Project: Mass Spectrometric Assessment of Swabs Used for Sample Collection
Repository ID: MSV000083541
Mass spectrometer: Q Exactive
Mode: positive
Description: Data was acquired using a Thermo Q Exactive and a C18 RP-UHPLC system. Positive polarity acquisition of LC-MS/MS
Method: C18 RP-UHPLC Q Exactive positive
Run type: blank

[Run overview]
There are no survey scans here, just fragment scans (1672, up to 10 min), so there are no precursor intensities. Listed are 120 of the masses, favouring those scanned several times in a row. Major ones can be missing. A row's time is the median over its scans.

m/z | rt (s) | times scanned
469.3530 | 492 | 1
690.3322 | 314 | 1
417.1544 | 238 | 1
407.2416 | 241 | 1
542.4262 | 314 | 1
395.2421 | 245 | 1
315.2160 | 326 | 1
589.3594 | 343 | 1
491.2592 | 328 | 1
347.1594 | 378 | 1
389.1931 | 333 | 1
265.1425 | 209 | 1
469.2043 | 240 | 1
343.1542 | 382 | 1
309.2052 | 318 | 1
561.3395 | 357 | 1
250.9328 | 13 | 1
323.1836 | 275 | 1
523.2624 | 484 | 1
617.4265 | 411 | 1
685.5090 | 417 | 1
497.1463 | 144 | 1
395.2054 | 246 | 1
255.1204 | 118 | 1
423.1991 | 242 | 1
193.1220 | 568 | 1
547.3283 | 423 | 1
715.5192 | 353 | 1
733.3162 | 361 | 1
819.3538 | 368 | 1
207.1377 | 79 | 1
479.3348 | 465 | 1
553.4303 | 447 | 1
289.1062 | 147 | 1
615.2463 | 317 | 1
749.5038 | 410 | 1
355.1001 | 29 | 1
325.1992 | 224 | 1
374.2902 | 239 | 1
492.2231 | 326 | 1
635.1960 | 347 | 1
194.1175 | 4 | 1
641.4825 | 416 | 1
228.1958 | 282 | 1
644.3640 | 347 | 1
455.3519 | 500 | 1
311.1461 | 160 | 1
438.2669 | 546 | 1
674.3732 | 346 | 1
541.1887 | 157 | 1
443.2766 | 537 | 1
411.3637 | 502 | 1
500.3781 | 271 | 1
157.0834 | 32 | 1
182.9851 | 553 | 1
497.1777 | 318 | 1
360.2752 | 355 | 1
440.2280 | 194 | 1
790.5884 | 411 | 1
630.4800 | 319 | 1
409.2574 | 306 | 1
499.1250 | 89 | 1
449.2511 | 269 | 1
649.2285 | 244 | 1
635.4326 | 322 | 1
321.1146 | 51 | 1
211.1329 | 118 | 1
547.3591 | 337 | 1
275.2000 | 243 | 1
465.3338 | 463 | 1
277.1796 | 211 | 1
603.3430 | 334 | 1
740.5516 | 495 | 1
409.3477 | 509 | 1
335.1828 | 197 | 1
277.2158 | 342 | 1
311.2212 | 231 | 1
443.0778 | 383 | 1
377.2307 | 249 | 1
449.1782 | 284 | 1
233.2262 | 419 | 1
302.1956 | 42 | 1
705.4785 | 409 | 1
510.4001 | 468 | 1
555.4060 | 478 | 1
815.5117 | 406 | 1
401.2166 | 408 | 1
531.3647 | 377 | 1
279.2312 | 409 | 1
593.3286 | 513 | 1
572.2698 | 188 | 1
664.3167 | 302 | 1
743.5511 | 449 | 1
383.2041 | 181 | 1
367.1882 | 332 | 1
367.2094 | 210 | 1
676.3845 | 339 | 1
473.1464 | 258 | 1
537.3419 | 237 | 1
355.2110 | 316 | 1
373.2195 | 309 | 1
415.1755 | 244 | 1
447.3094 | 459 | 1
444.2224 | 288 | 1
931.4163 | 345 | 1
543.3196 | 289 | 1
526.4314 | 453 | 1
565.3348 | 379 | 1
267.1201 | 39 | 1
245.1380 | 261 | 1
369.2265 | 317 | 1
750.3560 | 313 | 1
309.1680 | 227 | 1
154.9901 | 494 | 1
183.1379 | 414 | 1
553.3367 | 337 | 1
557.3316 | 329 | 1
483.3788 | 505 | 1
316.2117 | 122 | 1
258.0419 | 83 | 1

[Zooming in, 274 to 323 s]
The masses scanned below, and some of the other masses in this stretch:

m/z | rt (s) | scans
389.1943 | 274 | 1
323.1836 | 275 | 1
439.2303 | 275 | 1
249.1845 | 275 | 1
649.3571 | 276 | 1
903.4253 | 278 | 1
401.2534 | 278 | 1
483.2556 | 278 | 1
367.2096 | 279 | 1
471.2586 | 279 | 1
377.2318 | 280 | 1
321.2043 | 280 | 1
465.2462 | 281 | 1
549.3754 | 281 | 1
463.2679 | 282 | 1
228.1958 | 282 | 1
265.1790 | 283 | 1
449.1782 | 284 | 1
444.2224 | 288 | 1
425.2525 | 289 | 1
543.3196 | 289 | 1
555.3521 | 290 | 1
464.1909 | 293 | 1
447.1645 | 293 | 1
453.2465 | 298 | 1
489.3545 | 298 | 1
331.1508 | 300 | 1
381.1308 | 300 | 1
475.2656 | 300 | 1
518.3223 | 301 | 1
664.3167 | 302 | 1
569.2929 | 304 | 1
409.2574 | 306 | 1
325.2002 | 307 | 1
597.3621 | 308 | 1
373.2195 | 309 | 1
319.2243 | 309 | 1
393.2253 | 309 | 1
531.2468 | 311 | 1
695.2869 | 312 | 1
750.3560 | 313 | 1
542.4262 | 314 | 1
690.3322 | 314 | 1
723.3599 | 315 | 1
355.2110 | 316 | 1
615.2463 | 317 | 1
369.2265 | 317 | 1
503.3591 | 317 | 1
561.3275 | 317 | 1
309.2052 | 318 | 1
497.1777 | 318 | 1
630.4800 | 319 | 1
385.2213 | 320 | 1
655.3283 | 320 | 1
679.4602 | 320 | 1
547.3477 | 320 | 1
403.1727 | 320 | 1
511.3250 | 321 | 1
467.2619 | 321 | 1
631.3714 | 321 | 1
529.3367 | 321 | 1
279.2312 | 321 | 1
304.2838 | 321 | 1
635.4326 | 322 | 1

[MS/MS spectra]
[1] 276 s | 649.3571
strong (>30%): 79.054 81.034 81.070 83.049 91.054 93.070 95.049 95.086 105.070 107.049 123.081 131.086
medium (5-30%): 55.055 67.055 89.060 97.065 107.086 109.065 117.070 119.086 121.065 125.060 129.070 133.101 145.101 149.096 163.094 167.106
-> Composition C35H53O11+; not identified further. Estimated probability 0.94.
Fragment ions:
- 55.055 C4H7+
- 67.055 C5H7+
- 79.054 C6H7+
- 81.034 C5H5O+
- 81.070 C6H9+
- 83.049 C5H7O+
- 89.060 C4H9O2+
- 91.054 C7H7+
- 93.070 C7H9+
- 95.049 C6H7O+
- 95.086 C7H11+
- 97.065 C6H9O+
- 105.070 C8H9+
- 107.049 C7H7O+
- 107.086 C8H11+
- 109.065 C7H9O+
- 117.070 C9H9+
- 119.086 C9H11+
- 121.065 C8H9O+
- 123.081 C8H11O+
- 125.060 C7H9O2+
- 129.070 C10H9+
- 131.086 C10H11+
- 133.101 C10H13+
- 145.101 C11H13+
- 149.096 C10H13O+
- 167.106 C10H15O2+

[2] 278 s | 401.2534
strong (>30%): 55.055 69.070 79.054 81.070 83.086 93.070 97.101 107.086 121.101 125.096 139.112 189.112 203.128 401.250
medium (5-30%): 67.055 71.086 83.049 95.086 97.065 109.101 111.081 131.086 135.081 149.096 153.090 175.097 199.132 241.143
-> Ion C21H37O7+, likely [M+H]+ of C21H36O7; structure open. A better scan would help confirm this. Estimated probability 0.72.
Fragment ions:
- 55.055 C4H7+
- 67.055 C5H7+
- 69.070 C5H9+
- 71.086 C5H11+
- 79.054 C6H7+
- 81.070 C6H9+
- 83.049 C5H7O+
- 83.086 C6H11+
- 93.070 C7H9+
- 95.086 C7H11+
- 97.065 C6H9O+
- 97.101 C7H13+
- 107.086 C8H11+
- 109.101 C8H13+
- 111.081 C7H11O+
- 121.101 C9H13+
- 125.096 C8H13O+
- 131.086 C10H11+
- 135.081 C9H11O+
- 139.112 C9H15O+
- 149.096 C10H13O+
- 153.090 C9H13O2+
- 175.097 C8H15O4+
- 189.112 C9H17O4+
- 199.132 C11H19O3+
- 203.128 C10H19O4+ (loss of C11H18O3)
- 241.143 C13H21O4+ (loss of C8H16O3)
- 401.250 C21H37O7+ precursor

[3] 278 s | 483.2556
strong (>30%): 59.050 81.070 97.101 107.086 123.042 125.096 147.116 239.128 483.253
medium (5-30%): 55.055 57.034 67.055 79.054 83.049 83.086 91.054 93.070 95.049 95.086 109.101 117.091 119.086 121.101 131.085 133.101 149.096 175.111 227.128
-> Ranked ion formulas (unconfirmed): C23H40NaO9+ 0.26. Small ions: 149.096 C10H13O+, 147.116 C11H15+, 133.101 C10H13+, 131.085 C10H11+, 125.096 C8H13O+, 121.101 C9H13+, 119.086 C9H11+, 117.091 C6H13O2+, 109.101 C8H13+, 107.086 C8H11+, 97.101 C7H13+, 95.086 C7H11+, 95.049 C6H7O+, 93.070 C7H9+, 91.054 C7H7+, 83.086 C6H11+, 83.049 C5H7O+, 81.070 C6H9+, 79.054 C6H7+, 67.055 C5H7+, 59.050 C3H7O+, 57.034 C3H5O+, 55.055 C4H7+.

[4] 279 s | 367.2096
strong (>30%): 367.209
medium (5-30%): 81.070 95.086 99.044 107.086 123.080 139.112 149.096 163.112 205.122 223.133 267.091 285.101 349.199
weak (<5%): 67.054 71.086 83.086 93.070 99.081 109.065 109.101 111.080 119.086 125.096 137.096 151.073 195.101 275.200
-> Mass differences fit H2O to 349.199. Small ions: 163.112 C11H15O+, 149.096 C10H13O+, 139.112 C9H15O+, 125.096 C8H13O+, 123.080 C8H11O+, 119.086 C9H11+, 111.080 C7H11O+, 109.101 C8H13+, 109.065 C7H9O+, 107.086 C8H11+, 99.081 C6H11O+, 99.044 C5H7O2+, 95.086 C7H11+, 93.070 C7H9+, 83.086 C6H11+, 81.070 C6H9+, 71.086 C5H11+, 67.054 C5H7+.

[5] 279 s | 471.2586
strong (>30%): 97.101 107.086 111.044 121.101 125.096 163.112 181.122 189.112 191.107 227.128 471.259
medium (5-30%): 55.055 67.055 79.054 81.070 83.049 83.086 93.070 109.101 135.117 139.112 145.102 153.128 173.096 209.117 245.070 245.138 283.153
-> Composition C24H39O9+; not identified further. Estimated probability 0.96.
Fragment ions:
- 55.055 C4H7+
- 67.055 C5H7+
- 79.054 C6H7+
- 81.070 C6H9+
- 83.049 C5H7O+
- 83.086 C6H11+
- 93.070 C7H9+
- 97.101 C7H13+
- 107.086 C8H11+
- 109.101 C8H13+
- 111.044 C6H7O2+
- 121.101 C9H13+
- 125.096 C8H13O+
- 135.117 C10H15+
- 139.112 C9H15O+
- 145.102 C11H13+
- 153.128 C10H17O+
- 163.112 C11H15O+
- 173.096 C12H13O+
- 181.122 C11H17O2+
- 189.112 C9H17O4+
- 191.107 C12H15O2+
- 209.117 C12H17O3+
- 227.128 C12H19O4+
- 245.138 C12H21O5+
- 283.153 C15H23O5+ (loss of C9H16O4)
- 471.259 C24H39O9+ precursor

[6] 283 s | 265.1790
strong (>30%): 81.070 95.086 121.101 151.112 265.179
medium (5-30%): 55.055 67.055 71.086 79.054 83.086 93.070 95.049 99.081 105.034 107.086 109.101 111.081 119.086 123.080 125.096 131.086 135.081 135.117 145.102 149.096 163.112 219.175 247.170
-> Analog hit: FA 18:3;O | [M+H]+ | delta -30.0470 | -C2H6. Likely C16H24O3, observed as [M+H]+. The link is tentative.
Fragment ions:
- 55.055 C4H7+
- 67.055 C5H7+ (loss of C11H18O3)
- 71.086 C5H11+ (loss of C11H14O3)
- 79.054 C6H7+ (loss of C10H18O3)
- 81.070 C6H9+ (loss of C10H16O3)
- 83.086 C6H11+ (loss of C10H14O3)
- 93.070 C7H9+ (loss of C9H16O3)
- 95.049 C6H7O+ (loss of C10H18O2)
- 95.086 C7H11+ (loss of C9H14O3)
- 99.081 C6H11O+ (loss of C10H14O2)
- 107.086 C8H11+ (loss of C8H14O3)
- 109.101 C8H13+ (loss of C8H12O3)
- 119.086 C9H11+ (loss of C7H14O3)
- 121.101 C9H13+ (loss of C7H12O3)
- 123.080 C8H11O+ (loss of C8H14O2)
- 125.096 C8H13O+ (loss of C8H12O2)
- 131.086 C10H11+ (loss of C6H14O3)
- 135.081 C9H11O+ (loss of C7H14O2)
- 135.117 C10H15+ (loss of C6H10O3)
- 145.102 C11H13+ (loss of C5H12O3)
- 149.096 C10H13O+ (loss of C6H12O2)
- 151.112 C10H15O+ (loss of C6H10O2)
- 163.112 C11H15O+ (loss of C5H10O2)
- 247.170 C16H23O2+ (loss of H2O)
- 265.179 C16H25O3+ precursor

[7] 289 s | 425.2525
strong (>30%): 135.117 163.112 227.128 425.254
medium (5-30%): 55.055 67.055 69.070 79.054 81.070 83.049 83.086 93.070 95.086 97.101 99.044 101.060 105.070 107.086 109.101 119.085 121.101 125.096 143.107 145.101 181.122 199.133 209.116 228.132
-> Ion C23H37O7+, likely [M+H]+ of C23H36O7; structure open. Estimated probability 0.76.
Fragment ions:
- 55.055 C4H7+
- 67.055 C5H7+
- 69.070 C5H9+
- 79.054 C6H7+
- 81.070 C6H9+
- 83.049 C5H7O+
- 83.086 C6H11+
- 93.070 C7H9+
- 95.086 C7H11+
- 97.101 C7H13+
- 99.044 C5H7O2+
- 101.060 C5H9O2+
- 105.070 C8H9+
- 107.086 C8H11+
- 109.101 C8H13+
- 119.085 C9H11+
- 121.101 C9H13+
- 125.096 C8H13O+
- 135.117 C10H15+
- 143.107 C8H15O2+
- 145.101 C11H13+
- 163.112 C11H15O+
- 181.122 C11H17O2+
- 199.133 C11H19O3+
- 227.128 C12H19O4+ (loss of C11H18O3)
- 425.254 C23H37O7+ precursor

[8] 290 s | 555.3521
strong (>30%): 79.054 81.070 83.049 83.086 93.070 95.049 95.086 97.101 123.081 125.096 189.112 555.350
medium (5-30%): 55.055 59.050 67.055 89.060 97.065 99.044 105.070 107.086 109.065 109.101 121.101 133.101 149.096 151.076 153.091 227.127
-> Best ion formula, uncertain: C30H51O9+. Estimated probability 0.56.
Fragment ions:
- 55.055 C4H7+
- 59.050 C3H7O+
- 67.055 C5H7+
- 79.054 C6H7+
- 81.070 C6H9+
- 83.049 C5H7O+
- 83.086 C6H11+
- 89.060 C4H9O2+
- 93.070 C7H9+
- 95.049 C6H7O+
- 95.086 C7H11+
- 97.065 C6H9O+
- 97.101 C7H13+
- 99.044 C5H7O2+
- 105.070 C8H9+
- 107.086 C8H11+
- 109.065 C7H9O+
- 109.101 C8H13+
- 121.101 C9H13+
- 123.081 C8H11O+
- 125.096 C8H13O+
- 133.101 C10H13+
- 149.096 C10H13O+
- 151.076 C9H11O2+
- 153.091 C9H13O2+
- 189.112 C9H17O4+
- 227.127 C12H19O4+
- 555.350 C30H51O9+ precursor

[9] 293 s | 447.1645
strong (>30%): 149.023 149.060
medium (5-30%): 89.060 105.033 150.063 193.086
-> Best ion formula, uncertain: C23H27O9+. Estimated probability 0.90.
Fragment ions:
- 89.060 C4H9O2+
- 105.033 C7H5O+
- 149.023 C8H5O3+
- 149.060 C9H9O2+
- 193.086 C11H13O3+

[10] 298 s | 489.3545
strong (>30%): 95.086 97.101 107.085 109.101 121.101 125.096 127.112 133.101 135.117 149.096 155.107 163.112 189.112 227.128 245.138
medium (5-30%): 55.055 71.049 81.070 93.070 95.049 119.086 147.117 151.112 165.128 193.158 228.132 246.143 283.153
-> Best ion formula, uncertain: C30H49O5+. A better scan would help confirm this. Estimated probability 0.71.
Fragment ions:
- 55.055 C4H7+
- 71.049 C4H7O+
- 81.070 C6H9+
- 93.070 C7H9+
- 95.049 C6H7O+
- 95.086 C7H11+
- 97.101 C7H13+
- 107.085 C8H11+
- 109.101 C8H13+
- 119.086 C9H11+
- 121.101 C9H13+
- 125.096 C8H13O+
- 127.112 C8H15O+
- 133.101 C10H13+
- 135.117 C10H15+
- 147.117 C11H15+
- 149.096 C10H13O+
- 151.112 C10H15O+
- 155.107 C9H15O2+
- 163.112 C11H15O+
- 165.128 C11H17O+
- 189.112 C9H17O4+
- 193.158 C13H21O+
- 227.128 C12H19O4+
- 245.138 C12H21O5+
- 283.153 C15H23O5+

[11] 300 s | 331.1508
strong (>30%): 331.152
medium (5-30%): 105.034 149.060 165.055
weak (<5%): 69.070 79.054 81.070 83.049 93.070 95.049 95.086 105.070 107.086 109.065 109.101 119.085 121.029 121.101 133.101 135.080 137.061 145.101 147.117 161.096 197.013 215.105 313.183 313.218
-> Ion C17H24NaO5+, likely [M+Na]+ of C17H24O5; structure open. Estimated probability 0.79.
Fragment ions:
- 69.070 C5H9+
- 79.054 C6H7+
- 81.070 C6H9+
- 83.049 C5H7O+
- 93.070 C7H9+
- 95.049 C6H7O+
- 95.086 C7H11+
- 105.034 C7H5O+
- 105.070 C8H9+
- 107.086 C8H11+
- 109.065 C7H9O+
- 109.101 C8H13+
- 119.085 C9H11+
- 121.029 C7H5O2+
- 121.101 C9H13+
- 133.101 C10H13+ (loss of C7H11NaO5)
- 135.080 C9H11O+ (loss of C8H13NaO4)
- 137.061 C8H9O2+ (loss of C9H15NaO3)
- 145.101 C11H13+ (loss of C6H11NaO5)
- 147.117 C11H15+ (loss of C6H9NaO5)
- 149.060 C9H9O2+ (loss of C8H15NaO3)
- 161.096 C11H13O+ (loss of C6H11NaO4)
- 165.055 C9H9O3+ (loss of C8H15NaO2)
- 215.105 C12H16NaO2+ (loss of C5H8O3)
- 331.152 C17H24NaO5+ precursor

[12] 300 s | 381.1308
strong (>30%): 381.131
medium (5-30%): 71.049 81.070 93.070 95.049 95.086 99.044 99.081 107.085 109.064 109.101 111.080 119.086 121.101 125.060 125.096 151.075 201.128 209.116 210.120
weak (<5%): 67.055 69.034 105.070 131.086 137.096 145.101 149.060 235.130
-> Best ion formula, uncertain: C20H22NaO6+. Estimated probability 0.63.
Fragment ions:
- 67.055 C5H7+
- 69.034 C4H5O+
- 71.049 C4H7O+
- 81.070 C6H9+
- 93.070 C7H9+
- 95.049 C6H7O+
- 95.086 C7H11+
- 99.044 C5H7O2+
- 99.081 C6H11O+
- 105.070 C8H9+
- 107.085 C8H11+
- 109.064 C7H9O+
- 109.101 C8H13+
- 111.080 C7H11O+
- 119.086 C9H11+
- 121.101 C9H13+
- 125.060 C7H9O2+
- 125.096 C8H13O+
- 131.086 C10H11+
- 137.096 C9H13O+
- 145.101 C11H13+
- 149.060 C9H9O2+
- 151.075 C9H11O2+
- 201.128 C14H17O+ (loss of C6H5NaO5)
- 209.116 C12H17O3+ (loss of C8H5NaO3)
- 381.131 C20H22NaO6+ precursor

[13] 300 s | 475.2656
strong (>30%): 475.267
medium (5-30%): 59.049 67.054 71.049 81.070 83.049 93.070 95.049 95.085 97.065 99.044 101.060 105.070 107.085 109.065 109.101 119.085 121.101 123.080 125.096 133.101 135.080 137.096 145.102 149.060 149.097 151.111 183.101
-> Ranked ion formulas (unconfirmed): C20H44O10P+ 0.47; C22H39N2O9+ 0.28; C25H40NaO7+ 0.11. Small ions: 149.097 C10H13O+, 145.102 C11H13+, 137.096 C9H13O+, 135.080 C9H11O+, 133.101 C10H13+, 125.096 C8H13O+, 121.101 C9H13+, 119.085 C9H11+, 109.101 C8H13+, 109.065 C7H9O+, 107.085 C8H11+, 105.070 C8H9+, 101.060 C5H9O2+, 99.044 C5H7O2+, 97.065 C6H9O+, 95.085 C7H11+, 95.049 C6H7O+, 93.070 C7H9+, 83.049 C5H7O+, 81.070 C6H9+, 71.049 C4H7O+, 67.054 C5H7+, 59.049 C3H7O+.

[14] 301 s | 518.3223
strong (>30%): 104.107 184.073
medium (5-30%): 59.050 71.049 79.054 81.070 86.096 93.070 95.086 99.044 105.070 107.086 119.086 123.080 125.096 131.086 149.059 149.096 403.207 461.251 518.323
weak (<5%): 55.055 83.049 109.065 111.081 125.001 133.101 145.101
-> lysophosphatidylcholine; LPC 18:3; C26H48NO7P; [M+H]+. Double-bond position and branching are not determined.
Fragment ions:
- 55.055 C4H7+
- 59.050 C3H7O+
- 71.049 C4H7O+
- 79.054 C6H7+
- 81.070 C6H9+
- 83.049 C5H7O+
- 86.096 C5H12N+
- 93.070 C7H9+
- 95.086 C7H11+
- 99.044 C5H7O2+
- 104.107 C5H14NO+
- 105.070 C8H9+
- 107.086 C8H11+
- 109.065 C7H9O+
- 111.081 C7H11O+
- 119.086 C9H11+
- 123.080 C8H11O+
- 125.001 C2H6O4P+
- 125.096 C8H13O+
- 131.086 C10H11+
- 133.101 C10H13+
- 145.101 C11H13+
- 149.059 C9H9O2+
- 149.096 C10H13O+
- 184.073 C5H15NO4P+
- 518.323 C26H49NO7P+ precursor

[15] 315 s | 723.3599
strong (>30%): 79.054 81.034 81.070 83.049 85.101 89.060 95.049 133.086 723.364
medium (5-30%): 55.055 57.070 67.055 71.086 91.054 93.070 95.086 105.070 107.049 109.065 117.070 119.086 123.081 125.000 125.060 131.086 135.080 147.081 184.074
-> Small ions: 135.080 C9H11O+, 133.086 C6H13O3+, 131.086 C10H11+, 125.060 C7H9O2+, 123.081 C8H11O+, 119.086 C9H11+, 117.070 C9H9+, 109.065 C7H9O+, 107.049 C7H7O+, 105.070 C8H9+, 95.086 C7H11+, 95.049 C6H7O+, 93.070 C7H9+, 91.054 C7H7+, 89.060 C4H9O2+, 85.101 C6H13+, 83.049 C5H7O+, 81.070 C6H9+, 81.034 C5H5O+, 79.054 C6H7+, 71.086 C5H11+, 67.055 C5H7+, 57.070 C4H9+, 55.055 C4H7+. Possible markers: 133.086 (polyethylene glycol unit), 91.054 (benzyl or tropylium), 89.060 (polyethylene glycol unit).

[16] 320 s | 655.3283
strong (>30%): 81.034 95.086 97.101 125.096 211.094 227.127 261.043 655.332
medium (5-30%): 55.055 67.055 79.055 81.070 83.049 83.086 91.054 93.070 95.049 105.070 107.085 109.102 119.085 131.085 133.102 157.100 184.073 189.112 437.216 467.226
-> Best ion formula, uncertain: C31H52NaO13+.
Fragment ions:
- 55.055 C4H7+
- 67.055 C5H7+
- 79.055 C6H7+
- 81.034 C5H5O+
- 81.070 C6H9+
- 83.049 C5H7O+
- 83.086 C6H11+
- 91.054 C7H7+
- 93.070 C7H9+
- 95.049 C6H7O+
- 95.086 C7H11+
- 97.101 C7H13+
- 105.070 C8H9+
- 107.085 C8H11+
- 109.102 C8H13+
- 119.085 C9H11+
- 125.096 C8H13O+
- 131.085 C10H11+
- 133.102 C10H13+
- 157.100 C12H13+
- 189.112 C9H17O4+
- 211.094 C9H16NaO4+
- 227.127 C12H19O4+
- 655.332 C31H52NaO13+ precursor

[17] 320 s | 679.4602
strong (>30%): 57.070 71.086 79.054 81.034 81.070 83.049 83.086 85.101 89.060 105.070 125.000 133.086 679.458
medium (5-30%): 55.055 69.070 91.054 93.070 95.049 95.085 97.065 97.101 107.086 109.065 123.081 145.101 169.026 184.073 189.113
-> Ion C33H68NaO12+, likely [M+Na]+ of C33H68O12; structure open. Another ion of the same compound would help confirm this. Estimated probability 0.75.
Fragment ions:
- 55.055 C4H7+
- 57.070 C4H9+
- 69.070 C5H9+
- 71.086 C5H11+
- 79.054 C6H7+
- 81.034 C5H5O+
- 81.070 C6H9+
- 83.049 C5H7O+
- 83.086 C6H11+
- 85.101 C6H13+
- 89.060 C4H9O2+
- 91.054 C7H7+
- 93.070 C7H9+
- 95.049 C6H7O+
- 95.085 C7H11+
- 97.065 C6H9O+
- 97.101 C7H13+
- 105.070 C8H9+
- 107.086 C8H11+
- 109.065 C7H9O+
- 123.081 C8H11O+
- 133.086 C6H13O3+
- 145.101 C11H13+
- 189.113 C9H17O4+
- 679.458 C33H68NaO12+ precursor

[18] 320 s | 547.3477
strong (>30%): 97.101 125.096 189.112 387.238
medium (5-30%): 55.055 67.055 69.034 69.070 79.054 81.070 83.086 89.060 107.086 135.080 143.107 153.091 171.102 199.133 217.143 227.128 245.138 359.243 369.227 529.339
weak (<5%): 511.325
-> Ion C28H51O10+, likely [M+H]+ of C28H50O10; structure open. Estimated probability 0.84.
Fragment ions:
- 55.055 C4H7+
- 67.055 C5H7+
- 69.034 C4H5O+
- 69.070 C5H9+
- 79.054 C6H7+
- 81.070 C6H9+
- 83.086 C6H11+
- 89.060 C4H9O2+
- 97.101 C7H13+
- 107.086 C8H11+
- 125.096 C8H13O+
- 135.080 C9H11O+
- 143.107 C8H15O2+
- 153.091 C9H13O2+
- 171.102 C9H15O3+
- 189.112 C9H17O4+
- 199.133 C11H19O3+
- 217.143 C11H21O4+
- 227.128 C12H19O4+
- 245.138 C12H21O5+
- 359.243 C19H35O6+ (loss of C9H16O4)
- 369.227 C20H33O6+ (loss of C8H18O4)
- 387.238 C20H35O7+ (loss of C8H16O3)
- 511.325 C28H47O8+ (loss of 2 H2O)
- 529.339 C28H49O9+ (loss of H2O)

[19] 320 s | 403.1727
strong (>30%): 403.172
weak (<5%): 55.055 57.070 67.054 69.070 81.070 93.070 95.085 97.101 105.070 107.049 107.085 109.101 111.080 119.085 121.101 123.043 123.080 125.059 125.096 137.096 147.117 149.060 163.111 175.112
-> Best ion formula, uncertain: C20H28NaO7+. Estimated probability 0.66.
Fragment ions:
- 55.055 C4H7+
- 57.070 C4H9+
- 67.054 C5H7+
- 69.070 C5H9+
- 81.070 C6H9+
- 93.070 C7H9+
- 95.085 C7H11+
- 97.101 C7H13+
- 105.070 C8H9+
- 107.049 C7H7O+
- 107.085 C8H11+
- 109.101 C8H13+
- 111.080 C7H11O+
- 119.085 C9H11+
- 121.101 C9H13+
- 123.080 C8H11O+
- 125.059 C7H9O2+
- 125.096 C8H13O+
- 137.096 C9H13O+
- 147.117 C11H15+
- 149.060 C9H9O2+
- 163.111 C11H15O+
- 175.112 C12H15O+
- 403.172 C20H28NaO7+ precursor

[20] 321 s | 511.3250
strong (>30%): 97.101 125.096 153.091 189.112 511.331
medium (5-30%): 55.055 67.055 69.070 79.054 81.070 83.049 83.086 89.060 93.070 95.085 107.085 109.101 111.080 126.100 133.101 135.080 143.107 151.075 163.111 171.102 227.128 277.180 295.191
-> Elutes with scan 18, and the two masses fit one molecule, C28H50O10, as [M+H]+ there and [M+H-2H2O]+ here. So this ion is probably C28H47O8+.
Fragment ions:
- 55.055 C4H7+
- 67.055 C5H7+
- 69.070 C5H9+
- 79.054 C6H7+
- 81.070 C6H9+
- 83.049 C5H7O+
- 83.086 C6H11+
- 93.070 C7H9+
- 95.085 C7H11+
- 97.101 C7H13+
- 107.085 C8H11+
- 109.101 C8H13+
- 111.080 C7H11O+
- 125.096 C8H13O+
- 133.101 C10H13+
- 135.080 C9H11O+
- 143.107 C8H15O2+
- 151.075 C9H11O2+
- 153.091 C9H13O2+
- 163.111 C11H15O+
- 171.102 C9H15O3+
- 189.112 C9H17O4+
- 227.128 C12H19O4+
- 277.180 C17H25O3+
- 295.191 C17H27O4+
- 511.331 C28H47O8+ precursor

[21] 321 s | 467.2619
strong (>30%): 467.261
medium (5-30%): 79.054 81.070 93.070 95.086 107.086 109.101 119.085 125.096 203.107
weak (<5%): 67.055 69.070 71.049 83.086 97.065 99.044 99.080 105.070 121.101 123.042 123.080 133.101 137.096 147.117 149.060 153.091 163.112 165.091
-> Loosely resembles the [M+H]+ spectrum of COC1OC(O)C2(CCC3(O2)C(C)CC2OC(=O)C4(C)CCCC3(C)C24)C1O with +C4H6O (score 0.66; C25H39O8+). Ranked ion formulas (unconfirmed): C25H39O8+ 0.21. Small ions: 163.112 C11H15O+, 153.091 C9H13O2+, 147.117 C11H15+, 137.096 C9H13O+, 133.101 C10H13+, 125.096 C8H13O+, 121.101 C9H13+, 119.085 C9H11+, 109.101 C8H13+, 107.086 C8H11+, 105.070 C8H9+, 99.080 C6H11O+, 99.044 C5H7O2+, 97.065 C6H9O+, 95.086 C7H11+, 93.070 C7H9+, 83.086 C6H11+, 81.070 C6H9+, 79.054 C6H7+, 71.049 C4H7O+, 69.070 C5H9+, 67.055 C5H7+.

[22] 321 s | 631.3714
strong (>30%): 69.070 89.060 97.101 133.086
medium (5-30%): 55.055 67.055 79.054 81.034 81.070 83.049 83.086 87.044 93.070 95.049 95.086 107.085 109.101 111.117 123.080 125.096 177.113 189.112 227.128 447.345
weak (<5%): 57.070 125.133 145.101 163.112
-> Small ions: 133.086 C6H13O3+, 123.080 C8H11O+, 111.117 C8H15+, 109.101 C8H13+, 107.085 C8H11+, 97.101 C7H13+, 95.086 C7H11+, 95.049 C6H7O+, 93.070 C7H9+, 89.060 C4H9O2+, 87.044 C4H7O2+, 83.086 C6H11+, 83.049 C5H7O+, 81.070 C6H9+, 81.034 C5H5O+, 79.054 C6H7+, 69.070 C5H9+, 67.055 C5H7+, 55.055 C4H7+. Possible markers: 133.086 (polyethylene glycol unit), 89.060 (polyethylene glycol unit).

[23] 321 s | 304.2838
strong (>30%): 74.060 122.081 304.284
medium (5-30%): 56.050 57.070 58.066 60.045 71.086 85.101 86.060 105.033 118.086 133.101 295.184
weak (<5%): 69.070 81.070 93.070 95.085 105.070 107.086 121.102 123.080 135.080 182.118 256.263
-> Ion C17H38NO3+, likely [M+H]+ of C17H37NO3; structure open. Estimated probability 0.78.
Structure candidates for C17H37NO3 [M+H]+, most likely first:
- N,N-bis(2-hydroxyethyl)tridecan-1-amine oxide, CCCCCCCCCCCCC[N+]([O-])(CCO)CCO, p=0.51
- CCCCCCCCCCCC(C)[N+]([O-])(CCO)CCO (in silico), p=0.03
- none of these, p=0.46
Fragment ions:
- 56.050 C3H6N+
- 57.070 C4H9+
- 58.066 C3H8N+
- 60.045 C2H6NO+
- 69.070 C5H9+
- 71.086 C5H11+
- 74.060 C3H8NO+
- 81.070 C6H9+
- 85.101 C6H13+
- 86.060 C4H8NO+
- 93.070 C7H9+
- 95.085 C7H11+
- 105.070 C8H9+
- 107.086 C8H11+
- 118.086 C5H12NO2+ (loss of C12H26O)
- 121.102 C9H13+
- 122.081 C4H12NO3+ (loss of C13H26)
- 123.080 C8H11O+
- 133.101 C10H13+
- 256.263 C16H34NO+ (loss of CH4O2)
- 304.284 C17H38NO3+ precursor

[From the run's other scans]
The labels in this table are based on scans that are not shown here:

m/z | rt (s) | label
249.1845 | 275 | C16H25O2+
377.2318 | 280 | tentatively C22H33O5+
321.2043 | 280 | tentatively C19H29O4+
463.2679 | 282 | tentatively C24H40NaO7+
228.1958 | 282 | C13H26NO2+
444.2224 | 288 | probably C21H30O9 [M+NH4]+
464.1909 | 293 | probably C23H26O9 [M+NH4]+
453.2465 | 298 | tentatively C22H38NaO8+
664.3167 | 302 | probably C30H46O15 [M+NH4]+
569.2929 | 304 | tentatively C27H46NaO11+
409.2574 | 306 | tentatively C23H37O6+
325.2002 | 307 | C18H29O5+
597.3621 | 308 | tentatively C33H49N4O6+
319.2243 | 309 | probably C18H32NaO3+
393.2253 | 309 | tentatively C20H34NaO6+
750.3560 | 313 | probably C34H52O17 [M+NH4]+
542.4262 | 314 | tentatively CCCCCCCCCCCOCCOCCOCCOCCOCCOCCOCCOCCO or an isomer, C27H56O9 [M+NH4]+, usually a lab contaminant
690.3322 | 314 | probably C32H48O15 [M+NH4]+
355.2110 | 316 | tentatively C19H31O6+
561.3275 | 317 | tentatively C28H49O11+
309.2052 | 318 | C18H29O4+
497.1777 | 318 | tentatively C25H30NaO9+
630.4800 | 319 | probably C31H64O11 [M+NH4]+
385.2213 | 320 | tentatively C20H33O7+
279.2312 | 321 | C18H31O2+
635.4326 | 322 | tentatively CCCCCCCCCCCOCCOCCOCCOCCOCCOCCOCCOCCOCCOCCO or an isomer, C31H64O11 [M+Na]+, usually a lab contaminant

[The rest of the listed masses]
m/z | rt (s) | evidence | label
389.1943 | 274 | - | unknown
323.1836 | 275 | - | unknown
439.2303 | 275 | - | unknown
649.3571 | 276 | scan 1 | C35H53O11+
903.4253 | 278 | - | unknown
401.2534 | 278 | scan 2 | probably C21H36O7 [M+H]+
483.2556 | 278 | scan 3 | unknown
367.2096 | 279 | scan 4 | unknown
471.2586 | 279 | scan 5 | C24H39O9+
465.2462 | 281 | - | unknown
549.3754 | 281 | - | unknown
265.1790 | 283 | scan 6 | probably C16H24O3 [M+H]+
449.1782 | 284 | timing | probably [M+Na]+ of the molecule that gives 444.2224 (C21H30O9)
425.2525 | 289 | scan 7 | probably C23H36O7 [M+H]+
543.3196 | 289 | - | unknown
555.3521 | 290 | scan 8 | tentatively C30H51O9+
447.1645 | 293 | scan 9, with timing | probably [M+H]+ of the molecule that gives 464.1909 (C23H26O9)
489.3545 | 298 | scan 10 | tentatively C30H49O5+
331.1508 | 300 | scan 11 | probably C17H24O5 [M+Na]+
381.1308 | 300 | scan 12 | tentatively C20H22NaO6+
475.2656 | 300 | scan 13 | unknown
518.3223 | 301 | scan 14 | LPC 18:3, C26H48NO7P [M+H]+
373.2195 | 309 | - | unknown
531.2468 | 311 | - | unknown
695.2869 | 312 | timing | probably [M+Na]+ of the molecule that gives 690.3322 (C32H48O15)
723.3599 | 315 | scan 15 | unknown
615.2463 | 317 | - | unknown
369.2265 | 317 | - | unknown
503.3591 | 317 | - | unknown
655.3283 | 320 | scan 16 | tentatively C31H52NaO13+
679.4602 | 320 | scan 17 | probably C33H68O12 [M+Na]+
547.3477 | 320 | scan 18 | probably C28H50O10 [M+H]+
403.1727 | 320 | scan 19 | tentatively C20H28NaO7+
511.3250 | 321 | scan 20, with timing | probably [M+H-2H2O]+ of the molecule that gives 547.3477 (C28H50O10)
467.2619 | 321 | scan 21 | unknown
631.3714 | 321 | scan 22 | unknown
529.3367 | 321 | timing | probably [M+H-H2O]+ of the molecule that gives 547.3477 (C28H50O10)
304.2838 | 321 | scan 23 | probably C17H37NO3 [M+H]+

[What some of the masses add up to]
- At 288 s, 2 masses probably come from one molecule, C21H30O9: 444.2224 [M+NH4]+ and 449.1782 [M+Na]+.
- At 293 s, 2 masses probably come from one molecule, C23H26O9: 464.1909 [M+NH4]+ and 447.1645 [M+H]+.
- At 314 s, 2 masses probably come from one molecule, C32H48O15: 690.3322 [M+NH4]+ and 695.2869 [M+Na]+.
- At 320 s, 3 masses probably come from one molecule, C28H50O10: 547.3477 [M+H]+, 529.3367 [M+H-H2O]+ and 511.3250 [M+H-2H2O]+.